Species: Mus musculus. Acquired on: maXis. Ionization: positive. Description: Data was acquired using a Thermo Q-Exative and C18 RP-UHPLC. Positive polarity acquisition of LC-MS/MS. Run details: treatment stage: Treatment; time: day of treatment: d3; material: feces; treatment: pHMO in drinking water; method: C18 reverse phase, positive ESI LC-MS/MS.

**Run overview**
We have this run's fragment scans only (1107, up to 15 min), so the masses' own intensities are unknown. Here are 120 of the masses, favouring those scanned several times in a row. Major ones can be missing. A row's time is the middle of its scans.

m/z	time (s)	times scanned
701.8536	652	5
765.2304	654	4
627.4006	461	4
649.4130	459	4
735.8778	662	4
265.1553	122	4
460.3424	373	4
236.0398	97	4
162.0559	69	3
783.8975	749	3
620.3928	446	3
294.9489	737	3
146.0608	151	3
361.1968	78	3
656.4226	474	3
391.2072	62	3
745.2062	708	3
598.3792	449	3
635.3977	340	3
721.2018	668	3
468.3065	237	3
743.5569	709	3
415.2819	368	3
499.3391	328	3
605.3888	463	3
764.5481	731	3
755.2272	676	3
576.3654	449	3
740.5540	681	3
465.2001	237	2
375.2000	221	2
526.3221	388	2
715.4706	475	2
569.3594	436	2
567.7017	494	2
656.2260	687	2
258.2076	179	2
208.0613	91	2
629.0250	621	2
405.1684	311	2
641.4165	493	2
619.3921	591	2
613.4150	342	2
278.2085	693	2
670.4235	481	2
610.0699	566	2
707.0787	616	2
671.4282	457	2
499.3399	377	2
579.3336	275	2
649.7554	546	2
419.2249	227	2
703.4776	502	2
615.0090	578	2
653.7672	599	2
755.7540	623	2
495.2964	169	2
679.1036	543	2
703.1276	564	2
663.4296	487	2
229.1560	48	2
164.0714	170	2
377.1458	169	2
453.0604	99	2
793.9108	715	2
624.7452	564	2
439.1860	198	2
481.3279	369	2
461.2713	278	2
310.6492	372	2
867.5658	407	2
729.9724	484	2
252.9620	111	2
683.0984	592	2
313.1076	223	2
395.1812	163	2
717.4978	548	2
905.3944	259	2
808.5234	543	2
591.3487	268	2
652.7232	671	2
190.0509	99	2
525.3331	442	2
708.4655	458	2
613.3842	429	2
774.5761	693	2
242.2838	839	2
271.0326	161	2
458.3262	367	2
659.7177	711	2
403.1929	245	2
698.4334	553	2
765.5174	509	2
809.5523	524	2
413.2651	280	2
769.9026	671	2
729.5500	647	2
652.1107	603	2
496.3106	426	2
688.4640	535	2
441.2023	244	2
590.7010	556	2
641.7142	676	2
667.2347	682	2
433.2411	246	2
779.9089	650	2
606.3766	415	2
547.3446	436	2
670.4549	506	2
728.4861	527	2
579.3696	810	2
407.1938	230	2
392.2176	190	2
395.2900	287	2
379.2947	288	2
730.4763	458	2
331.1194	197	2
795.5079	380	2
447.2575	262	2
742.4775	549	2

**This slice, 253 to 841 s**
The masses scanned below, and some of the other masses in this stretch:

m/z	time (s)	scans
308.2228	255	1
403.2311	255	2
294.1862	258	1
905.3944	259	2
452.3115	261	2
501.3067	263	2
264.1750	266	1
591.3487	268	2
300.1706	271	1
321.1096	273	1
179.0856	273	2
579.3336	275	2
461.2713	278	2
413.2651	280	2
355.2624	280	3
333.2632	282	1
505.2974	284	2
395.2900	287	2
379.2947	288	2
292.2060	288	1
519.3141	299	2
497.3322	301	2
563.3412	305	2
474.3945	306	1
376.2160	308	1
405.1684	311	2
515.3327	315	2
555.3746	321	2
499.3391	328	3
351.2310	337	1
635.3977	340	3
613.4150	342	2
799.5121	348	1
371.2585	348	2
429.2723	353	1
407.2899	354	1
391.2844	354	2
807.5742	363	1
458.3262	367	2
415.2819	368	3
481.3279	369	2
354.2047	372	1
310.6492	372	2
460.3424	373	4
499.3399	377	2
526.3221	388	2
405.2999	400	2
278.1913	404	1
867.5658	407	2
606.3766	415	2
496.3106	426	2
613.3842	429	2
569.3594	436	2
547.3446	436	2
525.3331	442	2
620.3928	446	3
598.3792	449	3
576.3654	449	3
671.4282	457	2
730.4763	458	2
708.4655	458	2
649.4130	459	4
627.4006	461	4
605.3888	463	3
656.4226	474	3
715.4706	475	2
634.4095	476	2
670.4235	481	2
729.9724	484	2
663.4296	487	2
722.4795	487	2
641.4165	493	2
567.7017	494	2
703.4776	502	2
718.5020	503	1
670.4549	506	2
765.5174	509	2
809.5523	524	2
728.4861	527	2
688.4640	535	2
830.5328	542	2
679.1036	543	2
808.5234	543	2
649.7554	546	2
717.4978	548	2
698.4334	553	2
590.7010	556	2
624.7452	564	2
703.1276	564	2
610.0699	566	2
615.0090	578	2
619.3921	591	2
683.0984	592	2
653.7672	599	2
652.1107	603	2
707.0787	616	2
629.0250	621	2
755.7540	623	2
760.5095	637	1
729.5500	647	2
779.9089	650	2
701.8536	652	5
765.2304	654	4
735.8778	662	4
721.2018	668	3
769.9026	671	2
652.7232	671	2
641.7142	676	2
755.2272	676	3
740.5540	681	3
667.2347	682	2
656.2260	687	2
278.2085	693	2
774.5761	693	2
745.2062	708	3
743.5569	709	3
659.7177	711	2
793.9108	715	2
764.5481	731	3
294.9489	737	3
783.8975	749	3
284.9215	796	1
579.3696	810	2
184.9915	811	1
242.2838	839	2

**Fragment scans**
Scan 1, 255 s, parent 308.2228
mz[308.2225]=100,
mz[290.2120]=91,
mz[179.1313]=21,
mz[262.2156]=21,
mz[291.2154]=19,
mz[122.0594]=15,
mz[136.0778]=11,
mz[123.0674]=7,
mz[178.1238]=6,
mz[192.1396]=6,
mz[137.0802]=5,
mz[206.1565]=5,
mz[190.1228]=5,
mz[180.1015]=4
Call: C18H30NO3+; most likely C18H29NO3 as [M+H]+. No structure assigned. (p = 0.96).
Peak assignments: 308.2225 C18H30NO3+ (precursor); 290.2120 C18H28NO2+ (H2O lost); 262.2156 C17H28NO+ (CH2O2 lost); 192.1396 C12H18NO+; 190.1228 C12H16NO+; 180.1015 C10H14NO2+; 178.1238 C11H16NO+; 122.0594 C7H8NO+

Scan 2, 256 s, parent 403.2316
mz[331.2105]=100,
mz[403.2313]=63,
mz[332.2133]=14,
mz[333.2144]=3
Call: C18H36NaO8+; most likely C18H36O8 as [M+Na]+. No structure assigned. (p = 0.85)

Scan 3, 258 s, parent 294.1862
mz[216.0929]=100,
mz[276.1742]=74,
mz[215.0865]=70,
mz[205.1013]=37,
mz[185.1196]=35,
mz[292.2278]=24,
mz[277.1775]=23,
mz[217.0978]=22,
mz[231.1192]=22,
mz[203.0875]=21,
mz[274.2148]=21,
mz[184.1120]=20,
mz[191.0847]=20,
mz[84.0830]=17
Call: C20H24NO+; most likely C20H23NO as [M+H]+. No structure assigned. (p = 0.95).
Possible structures for C20H23NO [M+H]+ (probability): 0.47 E-10-Hydroxyamitriptyline, CN(C)CCC=C1c2ccccc2CC(O)c2ccccc21; 0.09 CN(C)CCCC1(O)C=c2ccccc2=Cc2ccccc21; 0.05 CN(C)CCCC1(O)c2ccccc2C=Cc2ccccc21; 0.39 not listed
Peak assignments: 276.1742 C20H22N+ (H2O lost); 231.1192 C18H15+; 205.1013 C16H13+ (C4H11NO lost); 191.0847 C15H11+; 184.1120 C13H14N+

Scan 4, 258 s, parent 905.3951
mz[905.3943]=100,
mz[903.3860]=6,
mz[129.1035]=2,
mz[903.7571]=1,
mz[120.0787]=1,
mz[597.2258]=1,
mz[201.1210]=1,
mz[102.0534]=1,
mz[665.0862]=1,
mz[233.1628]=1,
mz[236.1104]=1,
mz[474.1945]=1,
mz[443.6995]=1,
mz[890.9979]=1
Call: Ion formula probably C49H54N8NaO8+. A better scan would help confirm this. (p = 0.84).
Peak assignments: 905.3943 C49H54N8NaO8+ (precursor); 129.1035 C6H13N2O+; 120.0787 C6H11NNa+

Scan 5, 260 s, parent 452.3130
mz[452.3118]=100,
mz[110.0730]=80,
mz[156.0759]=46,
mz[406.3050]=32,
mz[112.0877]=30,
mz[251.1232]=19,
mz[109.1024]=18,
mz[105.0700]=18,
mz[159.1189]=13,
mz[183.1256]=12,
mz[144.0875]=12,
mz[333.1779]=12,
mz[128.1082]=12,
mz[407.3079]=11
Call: Ion formula probably C24H42N3O5+. (p = 0.53).
Peak assignments: 452.3118 C24H42N3O5+ (precursor); 406.3050 C23H40N3O3+ (CH2O2 lost); 156.0759 C6H10N3O2+; 128.1082 C7H14NO+; 112.0877 C5H10N3+; 109.1024 C8H13+; 105.0700 C8H9+

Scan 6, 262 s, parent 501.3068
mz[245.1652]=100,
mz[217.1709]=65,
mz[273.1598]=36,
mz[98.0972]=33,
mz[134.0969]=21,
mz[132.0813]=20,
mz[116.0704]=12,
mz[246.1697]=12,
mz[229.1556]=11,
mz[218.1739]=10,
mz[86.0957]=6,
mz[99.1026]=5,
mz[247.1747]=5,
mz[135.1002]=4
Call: Low-mass fragments fit 134.0969 C9H12N+, 132.0813 C9H10N+, 116.0704 C5H10NO2+, 98.0972 C6H12N+, 86.0957 C5H12N+.

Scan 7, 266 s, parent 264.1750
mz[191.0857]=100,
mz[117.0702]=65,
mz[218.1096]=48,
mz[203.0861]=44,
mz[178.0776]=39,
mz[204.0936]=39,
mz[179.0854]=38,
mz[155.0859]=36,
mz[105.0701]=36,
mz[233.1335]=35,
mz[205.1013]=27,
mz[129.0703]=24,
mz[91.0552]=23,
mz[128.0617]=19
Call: Neutral formula C19H21N ([M+H]+); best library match Nortriptyline, SMILES CNCCC=C1c2ccccc2CCc2ccccc21.
Peak assignments: 233.1335 C18H17+ (CH5N lost); 205.1013 C16H13+ (*C=C1c2ccccc2CCc2ccccc21); 191.0857 C15H11+ (C4H11N lost); 179.0854 C14H11+ (C5H11N lost); 155.0859 C12H11+; 129.0703 C10H9+; 117.0702 C9H9+; 105.0701 C8H9+; 91.0552 C7H7+ benzyl/tropylium

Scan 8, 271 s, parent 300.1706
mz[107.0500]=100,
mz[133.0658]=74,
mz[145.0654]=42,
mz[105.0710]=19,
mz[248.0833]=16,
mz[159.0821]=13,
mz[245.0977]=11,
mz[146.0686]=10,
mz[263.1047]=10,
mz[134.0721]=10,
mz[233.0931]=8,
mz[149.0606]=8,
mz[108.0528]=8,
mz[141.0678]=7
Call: Ion formula probably C17H22N3O2+. (p = 0.52).
Peak assignments: 159.0821 C11H11O+; 149.0606 C9H9O2+; 145.0654 C10H9O+; 133.0658 C9H9O+; 107.0500 C7H7O+; 105.0710 C8H9+

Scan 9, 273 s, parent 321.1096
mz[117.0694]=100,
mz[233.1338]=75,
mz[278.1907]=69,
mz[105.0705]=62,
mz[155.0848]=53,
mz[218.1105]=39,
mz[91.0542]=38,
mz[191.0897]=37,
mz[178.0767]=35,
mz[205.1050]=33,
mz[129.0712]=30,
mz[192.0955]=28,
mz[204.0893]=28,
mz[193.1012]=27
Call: Likely Enterolactone, O=C1OCC(Cc2cccc(O)c2)C1Cc1cccc(O)c1 (C18H18O4, [M+Na]+). Another ion of the same compound would help confirm this. (p = 0.81).
Peak assignments: 193.1012 C15H13+; 129.0712 C10H9+; 117.0694 C9H9+; 105.0705 C8H9+; 91.0542 C7H7+ benzyl/tropylium

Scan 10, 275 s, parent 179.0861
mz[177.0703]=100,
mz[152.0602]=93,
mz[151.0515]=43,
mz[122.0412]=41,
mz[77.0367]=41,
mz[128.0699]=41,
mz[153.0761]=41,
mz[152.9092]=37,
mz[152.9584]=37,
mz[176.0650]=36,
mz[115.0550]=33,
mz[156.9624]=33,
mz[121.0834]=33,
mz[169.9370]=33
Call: Composition C14H11+; not identified further.

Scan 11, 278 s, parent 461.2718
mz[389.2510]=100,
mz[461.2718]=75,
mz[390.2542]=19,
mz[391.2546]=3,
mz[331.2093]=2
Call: C21H42NaO9+; most likely C21H42O9 as [M+Na]+. No structure assigned. A better scan would help confirm this. (p = 0.73).
Possible structures for C21H42O9 [M+Na]+ (probability): 0.17 CC(O)COC(C)COC(C)COC(C)COC(C)COC(C)COCCC(=O)O; 0.08 CC(O)COC(C)COC(C)COC(C)COC(C)COC(C)COC(C)C(=O)O (in silico); 0.75 not listed
Peak assignments: 461.2718 C21H42NaO9+ (precursor); 389.2510 C18H38NaO7+ (C3H4O2 lost)

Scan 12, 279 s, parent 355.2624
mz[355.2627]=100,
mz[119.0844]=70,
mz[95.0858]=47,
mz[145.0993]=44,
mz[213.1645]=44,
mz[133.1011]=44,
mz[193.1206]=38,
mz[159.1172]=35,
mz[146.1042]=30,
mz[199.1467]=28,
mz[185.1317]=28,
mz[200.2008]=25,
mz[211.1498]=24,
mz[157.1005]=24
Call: Composition C24H35O2+; not identified further. (p = 0.98).
Peak assignments: 355.2627 C24H35O2+ (precursor); 213.1645 C16H21+; 211.1498 C16H19+; 185.1317 C14H17+; 159.1172 C12H15+; 157.1005 C12H13+; 133.1011 C10H13+; 95.0858 C7H11+

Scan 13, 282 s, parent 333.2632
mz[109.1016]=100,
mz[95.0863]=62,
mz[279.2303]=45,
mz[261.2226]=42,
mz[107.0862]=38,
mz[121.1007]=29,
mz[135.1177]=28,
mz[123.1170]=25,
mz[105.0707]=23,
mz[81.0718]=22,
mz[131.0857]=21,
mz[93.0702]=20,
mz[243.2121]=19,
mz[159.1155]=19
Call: Level 3: related to the [M+H]+ ion of 8-hydroxy-8-(3-octyloxiran-2-yl)octanoic acid, CCCCCCCCC1OC1C(O)CCCCCCC(=O)O, with +H2O (+18.0106 Da). 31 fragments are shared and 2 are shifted. Ion formula C18H37O5+. The scaffold is a hypothesis.
Peak assignments: 279.2303 C18H31O2+ (3 H2O lost); 261.2226 C18H29O+; 243.2121 C18H27+; 135.1177 C10H15+; 131.0857 C10H11+; 123.1170 C9H15+; 121.1007 C9H13+; 109.1016 C8H13+; 107.0862 C8H11+; 105.0707 C8H9+; 95.0863 C7H11+; 93.0702 C7H9+

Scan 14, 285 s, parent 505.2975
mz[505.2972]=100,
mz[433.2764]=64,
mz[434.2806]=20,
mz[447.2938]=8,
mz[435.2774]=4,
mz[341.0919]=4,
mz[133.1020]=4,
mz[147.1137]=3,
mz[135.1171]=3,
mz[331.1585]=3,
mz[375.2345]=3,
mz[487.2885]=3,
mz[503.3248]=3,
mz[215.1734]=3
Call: Low-mass fragments fit 135.1171 C10H15+, 133.1020 C10H13+.

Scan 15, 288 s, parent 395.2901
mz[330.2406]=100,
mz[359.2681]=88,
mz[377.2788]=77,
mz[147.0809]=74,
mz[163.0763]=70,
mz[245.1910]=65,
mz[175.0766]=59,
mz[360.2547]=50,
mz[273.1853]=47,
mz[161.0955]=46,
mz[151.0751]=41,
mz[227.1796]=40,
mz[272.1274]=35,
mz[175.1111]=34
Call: Ion formula probably C22H39N2O4+. This spectrum alone may not be enough to confirm it. (p = 0.65).
Peak assignments: 377.2788 C22H37N2O3+ (H2O lost); 360.2547 C22H34NO3+ (H2O + NH3 lost); 359.2681 C22H35N2O2+ (2 H2O lost); 245.1910 C17H25O+; 175.1111 C12H15O+; 175.0766 C11H11O2+; 163.0763 C10H11O2+; 161.0955 C11H13O+; 151.0751 C9H11O2+; 147.0809 C10H11O+

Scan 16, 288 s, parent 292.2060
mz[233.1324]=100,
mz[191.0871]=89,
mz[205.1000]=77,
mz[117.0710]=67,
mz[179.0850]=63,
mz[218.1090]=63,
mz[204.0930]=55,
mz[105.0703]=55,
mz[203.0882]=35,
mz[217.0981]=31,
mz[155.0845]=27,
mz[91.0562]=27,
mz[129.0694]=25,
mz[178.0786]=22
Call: Composition C21H26N+; not identified further. (p = 0.95). Class: Dibenzocycloheptenes.
Peak assignments: 233.1324 C18H17+ (C3H9N lost); 191.0871 C15H11+; 179.0850 C14H11+; 129.0694 C10H9+; 117.0710 C9H9+; 105.0703 C8H9+

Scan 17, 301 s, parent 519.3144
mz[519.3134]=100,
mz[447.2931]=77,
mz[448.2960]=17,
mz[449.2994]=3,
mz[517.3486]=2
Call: C24H48NaO10+; most likely C24H48O10 as [M+Na]+. No structure assigned. (p = 0.85).
Possible structures for C24H48O10 [M+Na]+ (probability): 0.22 CC(O)COC(C)COC(C)COC(C)COC(C)COC(C)COC(C)COCCC(=O)O; 0.04 CC(O)COC(C)COC(C)COC(C)COC(C)COC(C)COC(C)COC(C)C(=O)O (in silico); 0.03 CCCCCCCOCCOCCOCCOCCOCCOCCOCCOCCC(=O)O; 0.03 CC(CO)OCC(C)OCC(C)OCC(C)OCC(C)OCC(C)OCC(C)OCCC(=O)O (in silico); 0.68 not listed

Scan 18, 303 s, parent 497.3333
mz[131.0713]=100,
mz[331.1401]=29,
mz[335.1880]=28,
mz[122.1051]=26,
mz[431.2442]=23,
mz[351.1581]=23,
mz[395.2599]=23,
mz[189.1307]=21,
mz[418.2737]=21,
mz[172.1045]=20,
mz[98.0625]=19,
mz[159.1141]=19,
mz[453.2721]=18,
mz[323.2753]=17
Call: Elutes with scan 17, and together they fit one molecule, C24H48O10, as [M+Na]+ there and [M+H]+ here. That would make the ion C24H49O10+.

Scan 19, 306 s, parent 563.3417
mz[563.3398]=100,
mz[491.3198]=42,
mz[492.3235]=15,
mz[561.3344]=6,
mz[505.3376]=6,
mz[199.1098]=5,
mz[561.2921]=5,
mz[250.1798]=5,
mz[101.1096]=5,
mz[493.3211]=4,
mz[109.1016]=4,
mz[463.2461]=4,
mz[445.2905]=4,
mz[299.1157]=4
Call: Ion formula probably C27H48N4NaO7+. A better scan would help confirm this. (p = 0.78).
Peak assignments: 491.3198 C24H44N4NaO5+ (C3H4O2 lost); 109.1016 C8H13+

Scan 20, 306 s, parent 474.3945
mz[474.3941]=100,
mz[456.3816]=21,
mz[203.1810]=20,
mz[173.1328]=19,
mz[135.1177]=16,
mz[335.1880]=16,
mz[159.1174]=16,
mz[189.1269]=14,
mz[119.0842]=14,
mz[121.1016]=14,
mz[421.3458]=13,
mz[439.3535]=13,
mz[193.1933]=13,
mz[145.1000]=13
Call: Ion formula probably C30H52NO3+. (p = 0.86).
Peak assignments: 474.3941 C30H52NO3+ (precursor); 456.3816 C30H50NO2+ (H2O lost); 421.3458 C30H45O+ (2 H2O + NH3 lost); 203.1810 C15H23+; 189.1269 C13H17O+; 173.1328 C13H17+; 159.1174 C12H15+; 135.1177 C10H15+; 121.1016 C9H13+

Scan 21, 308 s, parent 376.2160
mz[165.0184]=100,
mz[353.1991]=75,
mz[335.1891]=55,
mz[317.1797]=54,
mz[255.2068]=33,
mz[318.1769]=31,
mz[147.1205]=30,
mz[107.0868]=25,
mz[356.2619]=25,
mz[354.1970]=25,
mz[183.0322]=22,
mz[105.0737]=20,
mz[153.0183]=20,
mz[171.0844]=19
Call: Low-mass fragments fit 107.0868 C8H11+.

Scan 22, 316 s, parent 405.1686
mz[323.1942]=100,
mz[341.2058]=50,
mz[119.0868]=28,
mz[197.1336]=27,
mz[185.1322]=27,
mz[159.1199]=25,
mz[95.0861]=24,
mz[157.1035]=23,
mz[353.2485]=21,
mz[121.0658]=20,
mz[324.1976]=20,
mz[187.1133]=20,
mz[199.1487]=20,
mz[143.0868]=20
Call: Ion formula probably C25H25O5+. This spectrum alone may not be enough to confirm it. Much of the strong signal is not assigned to this ion.

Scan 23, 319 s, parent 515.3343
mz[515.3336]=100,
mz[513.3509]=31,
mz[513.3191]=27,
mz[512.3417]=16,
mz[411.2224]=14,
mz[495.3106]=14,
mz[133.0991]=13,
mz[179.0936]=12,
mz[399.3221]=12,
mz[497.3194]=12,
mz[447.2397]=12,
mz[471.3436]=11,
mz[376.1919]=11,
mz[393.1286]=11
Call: Ion formula probably C26H47N2O8+. A better scan would help confirm this.

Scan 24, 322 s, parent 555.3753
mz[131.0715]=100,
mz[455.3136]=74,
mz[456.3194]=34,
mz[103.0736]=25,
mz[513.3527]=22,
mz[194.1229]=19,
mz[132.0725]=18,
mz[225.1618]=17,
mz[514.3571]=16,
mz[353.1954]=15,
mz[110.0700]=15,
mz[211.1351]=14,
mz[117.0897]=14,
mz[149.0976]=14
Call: Low-mass fragments fit 149.0976 C10H13O+.

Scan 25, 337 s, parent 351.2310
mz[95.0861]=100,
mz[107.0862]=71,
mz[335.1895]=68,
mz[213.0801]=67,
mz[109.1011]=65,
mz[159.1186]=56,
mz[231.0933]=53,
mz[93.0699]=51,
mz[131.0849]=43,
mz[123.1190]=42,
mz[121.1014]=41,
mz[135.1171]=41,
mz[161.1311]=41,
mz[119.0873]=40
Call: Ion formula probably C24H31O2+. May be an in-source fragment. Much of the strong signal is not assigned to this ion.

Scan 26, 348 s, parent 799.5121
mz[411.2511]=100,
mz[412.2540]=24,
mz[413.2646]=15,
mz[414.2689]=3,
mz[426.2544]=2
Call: Composition C48H72NaO8+; not identified further. (p = 1.00).
Peak assignments: 413.2646 C24H38NaO4+

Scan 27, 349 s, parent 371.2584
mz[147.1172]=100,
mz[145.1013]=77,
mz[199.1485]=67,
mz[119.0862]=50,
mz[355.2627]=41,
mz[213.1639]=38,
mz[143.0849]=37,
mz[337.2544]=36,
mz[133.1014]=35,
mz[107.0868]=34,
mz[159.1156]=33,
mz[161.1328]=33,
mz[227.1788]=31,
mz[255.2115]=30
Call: Composition C24H35O3+; not identified further. (p = 1.00).
Possible structures (probability): 0.20 3,12-Diketocholanic acid, CC(CCC(=O)O)C1CCC2C3CCC4CC(=O)CCC4(C)C3CC(=O)C12C as [M+H-H2O]+; 0.05 3,7-Diketocholanic acid, CC(CCC(=O)O)C1CCC2C3C(=O)CC4CC(=O)CCC4(C)C3CCC12C as [M+H-H2O]+; 0.03 CC(CC(=O)C(=O)O)C1CCC2C3C(O)CC4CC(O)CCC4(C)C3CCC12C as [M+H-2H2O]+ (in silico); 0.72 not listed
Peak assignments: 255.2115 C19H27+; 227.1788 C17H23+; 213.1639 C16H21+; 199.1485 C15H19+; 161.1328 C12H17+; 147.1172 C11H15+; 145.1013 C11H13+; 143.0849 C11H11+; 133.1014 C10H13+; 119.0862 C9H11+; 107.0868 C8H11+

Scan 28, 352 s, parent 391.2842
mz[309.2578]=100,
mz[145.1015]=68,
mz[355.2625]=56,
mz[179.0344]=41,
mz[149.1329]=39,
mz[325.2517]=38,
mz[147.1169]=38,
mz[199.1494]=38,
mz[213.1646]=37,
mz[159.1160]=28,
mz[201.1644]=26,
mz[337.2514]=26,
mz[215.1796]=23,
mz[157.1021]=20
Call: Tentative: 12-Ketolithocholic acid (C24H38O4, [M+H]+), CC(CCC(=O)O)C1CCC2C3CCC4CC(O)CCC4(C)C3CC(=O)C12C, or a close isomer.
Peak assignments: 355.2625 C24H35O2+ (2 H2O lost); 337.2514 C24H33O+ (3 H2O lost); 309.2578 C23H33+; 215.1796 C16H23+; 213.1646 C16H21+; 201.1644 C15H21+; 199.1494 C15H19+; 159.1160 C12H15+; 157.1021 C12H13+; 149.1329 C11H17+; 147.1169 C11H15+; 145.1015 C11H13+

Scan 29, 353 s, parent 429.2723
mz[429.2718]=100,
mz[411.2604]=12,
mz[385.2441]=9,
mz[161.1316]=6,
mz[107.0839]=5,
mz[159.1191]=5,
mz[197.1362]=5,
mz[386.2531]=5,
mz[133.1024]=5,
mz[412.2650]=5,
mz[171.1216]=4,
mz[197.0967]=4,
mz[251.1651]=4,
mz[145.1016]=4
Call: Precursor loses H2O to 411.2604. Low-mass fragments fit 145.1016 C11H13+, 133.1024 C10H13+.

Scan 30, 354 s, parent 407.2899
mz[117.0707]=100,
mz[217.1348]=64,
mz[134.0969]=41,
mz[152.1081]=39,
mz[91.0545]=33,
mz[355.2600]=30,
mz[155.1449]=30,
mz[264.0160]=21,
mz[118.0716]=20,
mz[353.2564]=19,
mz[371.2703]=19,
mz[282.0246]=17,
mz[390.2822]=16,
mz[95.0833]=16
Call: Precursor loses 2 H2O to 371.2703, 3 H2O to 353.2564. Low-mass fragments fit 134.0969 C9H12N+, 117.0707 C9H9+, 91.0545 C7H7+.

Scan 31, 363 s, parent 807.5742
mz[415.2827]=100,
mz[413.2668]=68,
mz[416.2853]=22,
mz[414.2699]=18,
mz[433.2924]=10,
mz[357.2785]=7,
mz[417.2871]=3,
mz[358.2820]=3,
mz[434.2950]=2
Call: Composition C48H80NaO8+; not identified further. (p = 1.00)

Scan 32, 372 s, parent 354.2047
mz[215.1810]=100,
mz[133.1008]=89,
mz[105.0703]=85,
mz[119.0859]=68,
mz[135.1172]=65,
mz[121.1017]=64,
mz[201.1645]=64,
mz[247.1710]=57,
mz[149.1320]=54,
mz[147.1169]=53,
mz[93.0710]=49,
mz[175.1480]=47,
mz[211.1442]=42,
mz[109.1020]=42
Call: Ion formula probably C22H28NO3+. This spectrum alone may not be enough to confirm it. (p = 0.66).
Peak assignments: 247.1710 C16H23O2+; 215.1810 C16H23+; 201.1645 C15H21+; 175.1480 C13H19+; 149.1320 C11H17+; 147.1169 C11H15+; 135.1172 C10H15+; 133.1008 C10H13+; 121.1017 C9H13+; 119.0859 C9H11+; 109.1020 C8H13+; 105.0703 C8H9+; 93.0710 C7H9+

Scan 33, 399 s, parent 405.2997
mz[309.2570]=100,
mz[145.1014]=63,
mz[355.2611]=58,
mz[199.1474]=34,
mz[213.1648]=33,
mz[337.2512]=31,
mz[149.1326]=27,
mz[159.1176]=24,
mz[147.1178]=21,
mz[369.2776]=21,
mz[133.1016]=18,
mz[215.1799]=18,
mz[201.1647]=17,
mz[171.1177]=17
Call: [M+H]+ of methyl (3alpha)-3-hydroxy-12-oxocholan-24-oate (C25H40O4); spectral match. COC(=O)CCC(C)C1CCC2C3CCC4CC(O)CCC4(C)C3CC(=O)C12C.
Peak assignments: 369.2776 C25H37O2+ (2 H2O lost); 355.2611 C24H35O2+; 337.2512 C24H33O+; 309.2570 C23H33+; 215.1799 C16H23+; 213.1648 C16H21+; 201.1647 C15H21+; 199.1474 C15H19+; 171.1177 C13H15+; 159.1176 C12H15+; 149.1326 C11H17+; 147.1178 C11H15+; 145.1014 C11H13+; 133.1016 C10H13+

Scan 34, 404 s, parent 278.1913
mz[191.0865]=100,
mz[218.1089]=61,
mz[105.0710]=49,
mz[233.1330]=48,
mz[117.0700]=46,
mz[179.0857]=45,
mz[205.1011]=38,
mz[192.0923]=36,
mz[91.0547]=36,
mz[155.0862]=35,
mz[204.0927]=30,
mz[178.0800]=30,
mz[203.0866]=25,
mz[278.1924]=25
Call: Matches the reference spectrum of Amitriptyline. Formula C20H23N, ion [M+H]+, structure CN(C)CCC=C1c2ccccc2CCc2ccccc21.
Peak assignments: 278.1924 C20H24N+ (precursor); 233.1330 C18H17+ (C2H7N lost); 205.1011 C16H13+ (*C=C1c2ccccc2CCc2ccccc21); 191.0865 C15H11+ (C5H13N lost); 179.0857 C14H11+ (C6H13N lost); 155.0862 C12H11+; 117.0700 C9H9+; 105.0710 C8H9+; 91.0547 C7H7+ benzyl/tropylium

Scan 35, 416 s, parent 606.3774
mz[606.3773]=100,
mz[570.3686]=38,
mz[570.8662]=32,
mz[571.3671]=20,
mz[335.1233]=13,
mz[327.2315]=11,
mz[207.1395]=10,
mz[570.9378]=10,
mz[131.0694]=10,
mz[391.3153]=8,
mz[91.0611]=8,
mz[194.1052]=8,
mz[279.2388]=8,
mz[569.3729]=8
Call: No annotation.

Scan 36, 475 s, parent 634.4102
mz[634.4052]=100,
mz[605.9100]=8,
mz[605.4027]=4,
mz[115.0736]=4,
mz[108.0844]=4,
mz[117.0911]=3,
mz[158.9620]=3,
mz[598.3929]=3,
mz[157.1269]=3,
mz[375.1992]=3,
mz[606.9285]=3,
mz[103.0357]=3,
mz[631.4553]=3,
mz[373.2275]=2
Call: Precursor loses 2 H2O to 598.3929.

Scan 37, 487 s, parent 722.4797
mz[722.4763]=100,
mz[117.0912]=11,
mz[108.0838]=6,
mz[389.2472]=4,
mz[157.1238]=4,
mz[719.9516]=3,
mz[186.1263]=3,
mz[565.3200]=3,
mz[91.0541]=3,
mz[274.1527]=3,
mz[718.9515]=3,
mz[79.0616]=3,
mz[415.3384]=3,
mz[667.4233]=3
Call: Low-mass fragments fit 157.1238 C9H17O2+.

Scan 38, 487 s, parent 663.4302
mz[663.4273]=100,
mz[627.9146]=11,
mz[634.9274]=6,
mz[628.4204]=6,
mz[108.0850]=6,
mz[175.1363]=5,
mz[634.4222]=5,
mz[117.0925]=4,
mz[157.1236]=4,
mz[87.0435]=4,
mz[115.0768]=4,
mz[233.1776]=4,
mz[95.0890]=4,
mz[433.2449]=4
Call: Low-mass fragments fit 157.1236 C9H17O2+, 117.0925 C6H13O2+, 115.0768 C6H11O2+, 87.0435 C4H7O2+.

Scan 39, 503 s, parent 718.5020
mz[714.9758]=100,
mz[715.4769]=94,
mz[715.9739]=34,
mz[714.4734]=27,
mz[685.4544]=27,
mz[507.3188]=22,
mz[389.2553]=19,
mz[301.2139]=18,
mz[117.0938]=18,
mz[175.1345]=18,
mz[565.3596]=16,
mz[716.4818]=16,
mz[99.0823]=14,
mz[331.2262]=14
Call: Ion formula probably C34H72NO14+. This spectrum alone may not be enough to confirm it. Much of the strong signal is not assigned to this ion.

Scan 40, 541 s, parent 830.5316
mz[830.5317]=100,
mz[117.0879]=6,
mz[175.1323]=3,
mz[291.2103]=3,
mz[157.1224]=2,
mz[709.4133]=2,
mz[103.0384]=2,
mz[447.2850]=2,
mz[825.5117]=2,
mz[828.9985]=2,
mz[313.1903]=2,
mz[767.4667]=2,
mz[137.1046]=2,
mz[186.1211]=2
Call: Low-mass fragments fit 103.0384 C4H7O3+.

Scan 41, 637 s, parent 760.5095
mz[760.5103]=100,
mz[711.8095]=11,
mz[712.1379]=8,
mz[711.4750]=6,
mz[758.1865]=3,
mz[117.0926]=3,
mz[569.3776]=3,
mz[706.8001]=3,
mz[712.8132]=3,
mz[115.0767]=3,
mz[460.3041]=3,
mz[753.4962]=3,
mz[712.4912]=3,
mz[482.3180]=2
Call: Low-mass fragments fit 117.0926 C6H13O2+, 115.0767 C6H11O2+.

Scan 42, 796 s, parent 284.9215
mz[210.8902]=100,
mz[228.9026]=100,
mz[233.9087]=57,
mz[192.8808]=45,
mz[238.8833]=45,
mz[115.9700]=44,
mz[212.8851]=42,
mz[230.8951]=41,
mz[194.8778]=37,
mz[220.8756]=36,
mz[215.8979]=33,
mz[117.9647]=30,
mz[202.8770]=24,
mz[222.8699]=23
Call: Reads as inorganic or metal-containing ion. A better scan would help confirm this. (p = 0.63)

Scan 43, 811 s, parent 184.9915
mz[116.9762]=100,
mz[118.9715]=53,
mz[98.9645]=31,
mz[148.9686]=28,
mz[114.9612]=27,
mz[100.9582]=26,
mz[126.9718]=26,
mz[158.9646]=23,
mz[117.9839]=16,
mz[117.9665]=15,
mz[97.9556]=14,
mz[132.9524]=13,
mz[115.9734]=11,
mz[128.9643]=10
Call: Reads as inorganic or metal-containing ion. (p = 0.80)

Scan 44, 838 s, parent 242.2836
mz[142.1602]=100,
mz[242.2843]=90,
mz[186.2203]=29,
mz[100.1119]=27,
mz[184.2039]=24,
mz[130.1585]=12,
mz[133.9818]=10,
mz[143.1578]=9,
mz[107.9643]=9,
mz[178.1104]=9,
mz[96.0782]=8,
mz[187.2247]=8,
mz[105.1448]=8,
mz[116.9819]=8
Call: Composition C16H36N+; not identified further. A better scan would help confirm this. (p = 0.98).
Peak assignments: 242.2843 C16H36N+ (precursor); 142.1602 C9H20N+; 130.1585 C8H20N+; 100.1119 C6H14N+

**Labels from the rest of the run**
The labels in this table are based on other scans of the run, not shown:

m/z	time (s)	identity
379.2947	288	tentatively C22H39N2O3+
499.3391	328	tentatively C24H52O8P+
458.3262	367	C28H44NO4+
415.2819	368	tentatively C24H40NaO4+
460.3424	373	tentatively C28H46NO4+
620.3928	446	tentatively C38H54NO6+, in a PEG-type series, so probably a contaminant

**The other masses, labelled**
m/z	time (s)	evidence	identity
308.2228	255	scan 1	probably C18H29NO3 [M+H]+
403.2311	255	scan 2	probably C18H36O8 [M+Na]+, in a PEG-type series, so probably a contaminant
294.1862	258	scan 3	probably C20H23NO [M+H]+
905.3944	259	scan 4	tentatively C49H54N8NaO8+
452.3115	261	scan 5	tentatively C24H42N3O5+
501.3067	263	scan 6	unknown
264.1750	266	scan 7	putatively Nortriptyline, C19H21N [M+H]+
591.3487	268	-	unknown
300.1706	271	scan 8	tentatively C17H22N3O2+
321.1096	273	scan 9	likely Enterolactone, C18H18O4 [M+Na]+
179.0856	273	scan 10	probably C14H11+
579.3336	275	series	probably an ethoxylated polymer, in a series with steps of C2H4O
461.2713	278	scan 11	probably C21H42O9 [M+Na]+
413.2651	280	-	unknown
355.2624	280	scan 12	C24H35O2+
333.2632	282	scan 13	C18H37O5+
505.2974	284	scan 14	unknown
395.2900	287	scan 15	tentatively C22H39N2O4+
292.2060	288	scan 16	C21H26N+
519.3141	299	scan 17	probably C24H48O10 [M+Na]+
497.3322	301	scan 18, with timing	probably [M+H]+ of the molecule that gives 519.3141 (C24H48O10)
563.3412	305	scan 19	tentatively C27H48N4NaO7+
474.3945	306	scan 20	tentatively C30H52NO3+
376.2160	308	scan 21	unknown
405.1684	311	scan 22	tentatively C25H25O5+ (the spectrum may be mixed)
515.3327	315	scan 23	tentatively C26H47N2O8+
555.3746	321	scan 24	unknown
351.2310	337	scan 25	tentatively C24H31O2+ (the spectrum may be mixed)
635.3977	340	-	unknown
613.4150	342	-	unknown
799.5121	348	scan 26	C48H72NaO8+
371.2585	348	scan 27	C24H35O3+
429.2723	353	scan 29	unknown
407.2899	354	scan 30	unknown
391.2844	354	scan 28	tentatively 12-Ketolithocholic acid or an isomer, C24H38O4 [M+H]+
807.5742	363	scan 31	C48H80NaO8+
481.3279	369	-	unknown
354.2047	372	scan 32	tentatively C22H28NO3+
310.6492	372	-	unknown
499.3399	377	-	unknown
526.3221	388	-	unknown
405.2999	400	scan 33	putatively methyl (3alpha)-3-hydroxy-12-oxocholan-24-oate, C25H40O4 [M+H]+
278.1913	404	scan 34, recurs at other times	putatively Amitriptyline, C20H23N [M+H]+ (perhaps background, or a peak's tail)
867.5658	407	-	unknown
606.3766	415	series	probably an ethoxylated polymer, in a series with steps of C2H4O
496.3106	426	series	probably an ethoxylated polymer, in a series with steps of C2H4O
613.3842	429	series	probably an ethoxylated polymer, in a series with steps of C2H4O
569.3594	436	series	probably an ethoxylated polymer, in a series with steps of C2H4O
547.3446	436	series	probably an ethoxylated polymer, in a series with steps of C2H4O
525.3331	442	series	probably an ethoxylated polymer, in a series with steps of C2H4O
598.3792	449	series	probably an ethoxylated polymer, in a series with steps of C2H4O
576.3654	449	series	probably an ethoxylated polymer, in a series with steps of C2H4O
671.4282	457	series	probably an ethoxylated polymer, in a series with steps of C2H4O
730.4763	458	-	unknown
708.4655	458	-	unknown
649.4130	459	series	probably an ethoxylated polymer, in a series with steps of C2H4O
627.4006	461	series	probably an ethoxylated polymer, in a series with steps of C2H4O
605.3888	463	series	probably an ethoxylated polymer, in a series with steps of C2H4O
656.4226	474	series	probably an ethoxylated polymer, in a series with steps of C2H4O
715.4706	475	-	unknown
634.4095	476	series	probably an ethoxylated polymer, in a series with steps of C2H4O
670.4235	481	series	probably an ethoxylated polymer, in a series with steps of C2H4O
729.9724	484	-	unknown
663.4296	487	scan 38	unknown
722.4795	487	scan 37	unknown
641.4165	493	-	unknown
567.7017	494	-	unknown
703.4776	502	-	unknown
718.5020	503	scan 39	tentatively C34H72NO14+ (the spectrum may be mixed)
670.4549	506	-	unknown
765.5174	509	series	probably an ethoxylated polymer, in a series with steps of C2H4O
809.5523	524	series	probably an ethoxylated polymer, in a series with steps of C2H4O
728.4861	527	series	probably an ethoxylated polymer, in a series with steps of C2H4O
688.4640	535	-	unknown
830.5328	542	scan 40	unknown
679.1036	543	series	probably an ethoxylated polymer, in a series with steps of C2H4O
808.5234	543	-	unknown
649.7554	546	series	probably an ethoxylated polymer, in a series with steps of C2H4O
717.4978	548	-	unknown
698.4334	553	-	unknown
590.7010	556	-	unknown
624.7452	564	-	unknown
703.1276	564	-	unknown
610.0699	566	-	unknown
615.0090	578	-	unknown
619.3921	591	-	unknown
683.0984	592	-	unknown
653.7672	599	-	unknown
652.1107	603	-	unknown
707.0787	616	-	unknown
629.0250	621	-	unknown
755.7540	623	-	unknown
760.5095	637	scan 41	unknown
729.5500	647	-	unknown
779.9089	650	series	probably an ethoxylated polymer, in a series with steps of C2H4O
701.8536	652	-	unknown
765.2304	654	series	probably an ethoxylated polymer, in a series with steps of C2H4O
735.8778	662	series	probably an ethoxylated polymer, in a series with steps of C2H4O
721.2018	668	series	probably an ethoxylated polymer, in a series with steps of C2H4O
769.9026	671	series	probably an ethoxylated polymer, in a series with steps of C2H4O
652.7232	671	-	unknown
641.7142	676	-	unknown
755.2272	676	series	probably an ethoxylated polymer, in a series with steps of C2H4O
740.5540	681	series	probably an ethoxylated polymer, in a series with steps of C2H4O
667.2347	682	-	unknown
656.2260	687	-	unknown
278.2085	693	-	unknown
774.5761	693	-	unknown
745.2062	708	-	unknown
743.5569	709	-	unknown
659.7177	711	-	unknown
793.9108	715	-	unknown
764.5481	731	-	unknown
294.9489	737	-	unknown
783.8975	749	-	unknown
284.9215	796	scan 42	probably an inorganic or metal-containing ion
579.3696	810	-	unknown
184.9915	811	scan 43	probably an inorganic or metal-containing ion
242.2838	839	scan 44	probably C16H36N+

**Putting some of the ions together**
- At 299 s, 2 masses probably come from one molecule, C24H48O10: 519.3141 [M+Na]+ and 497.3322 [M+H]+.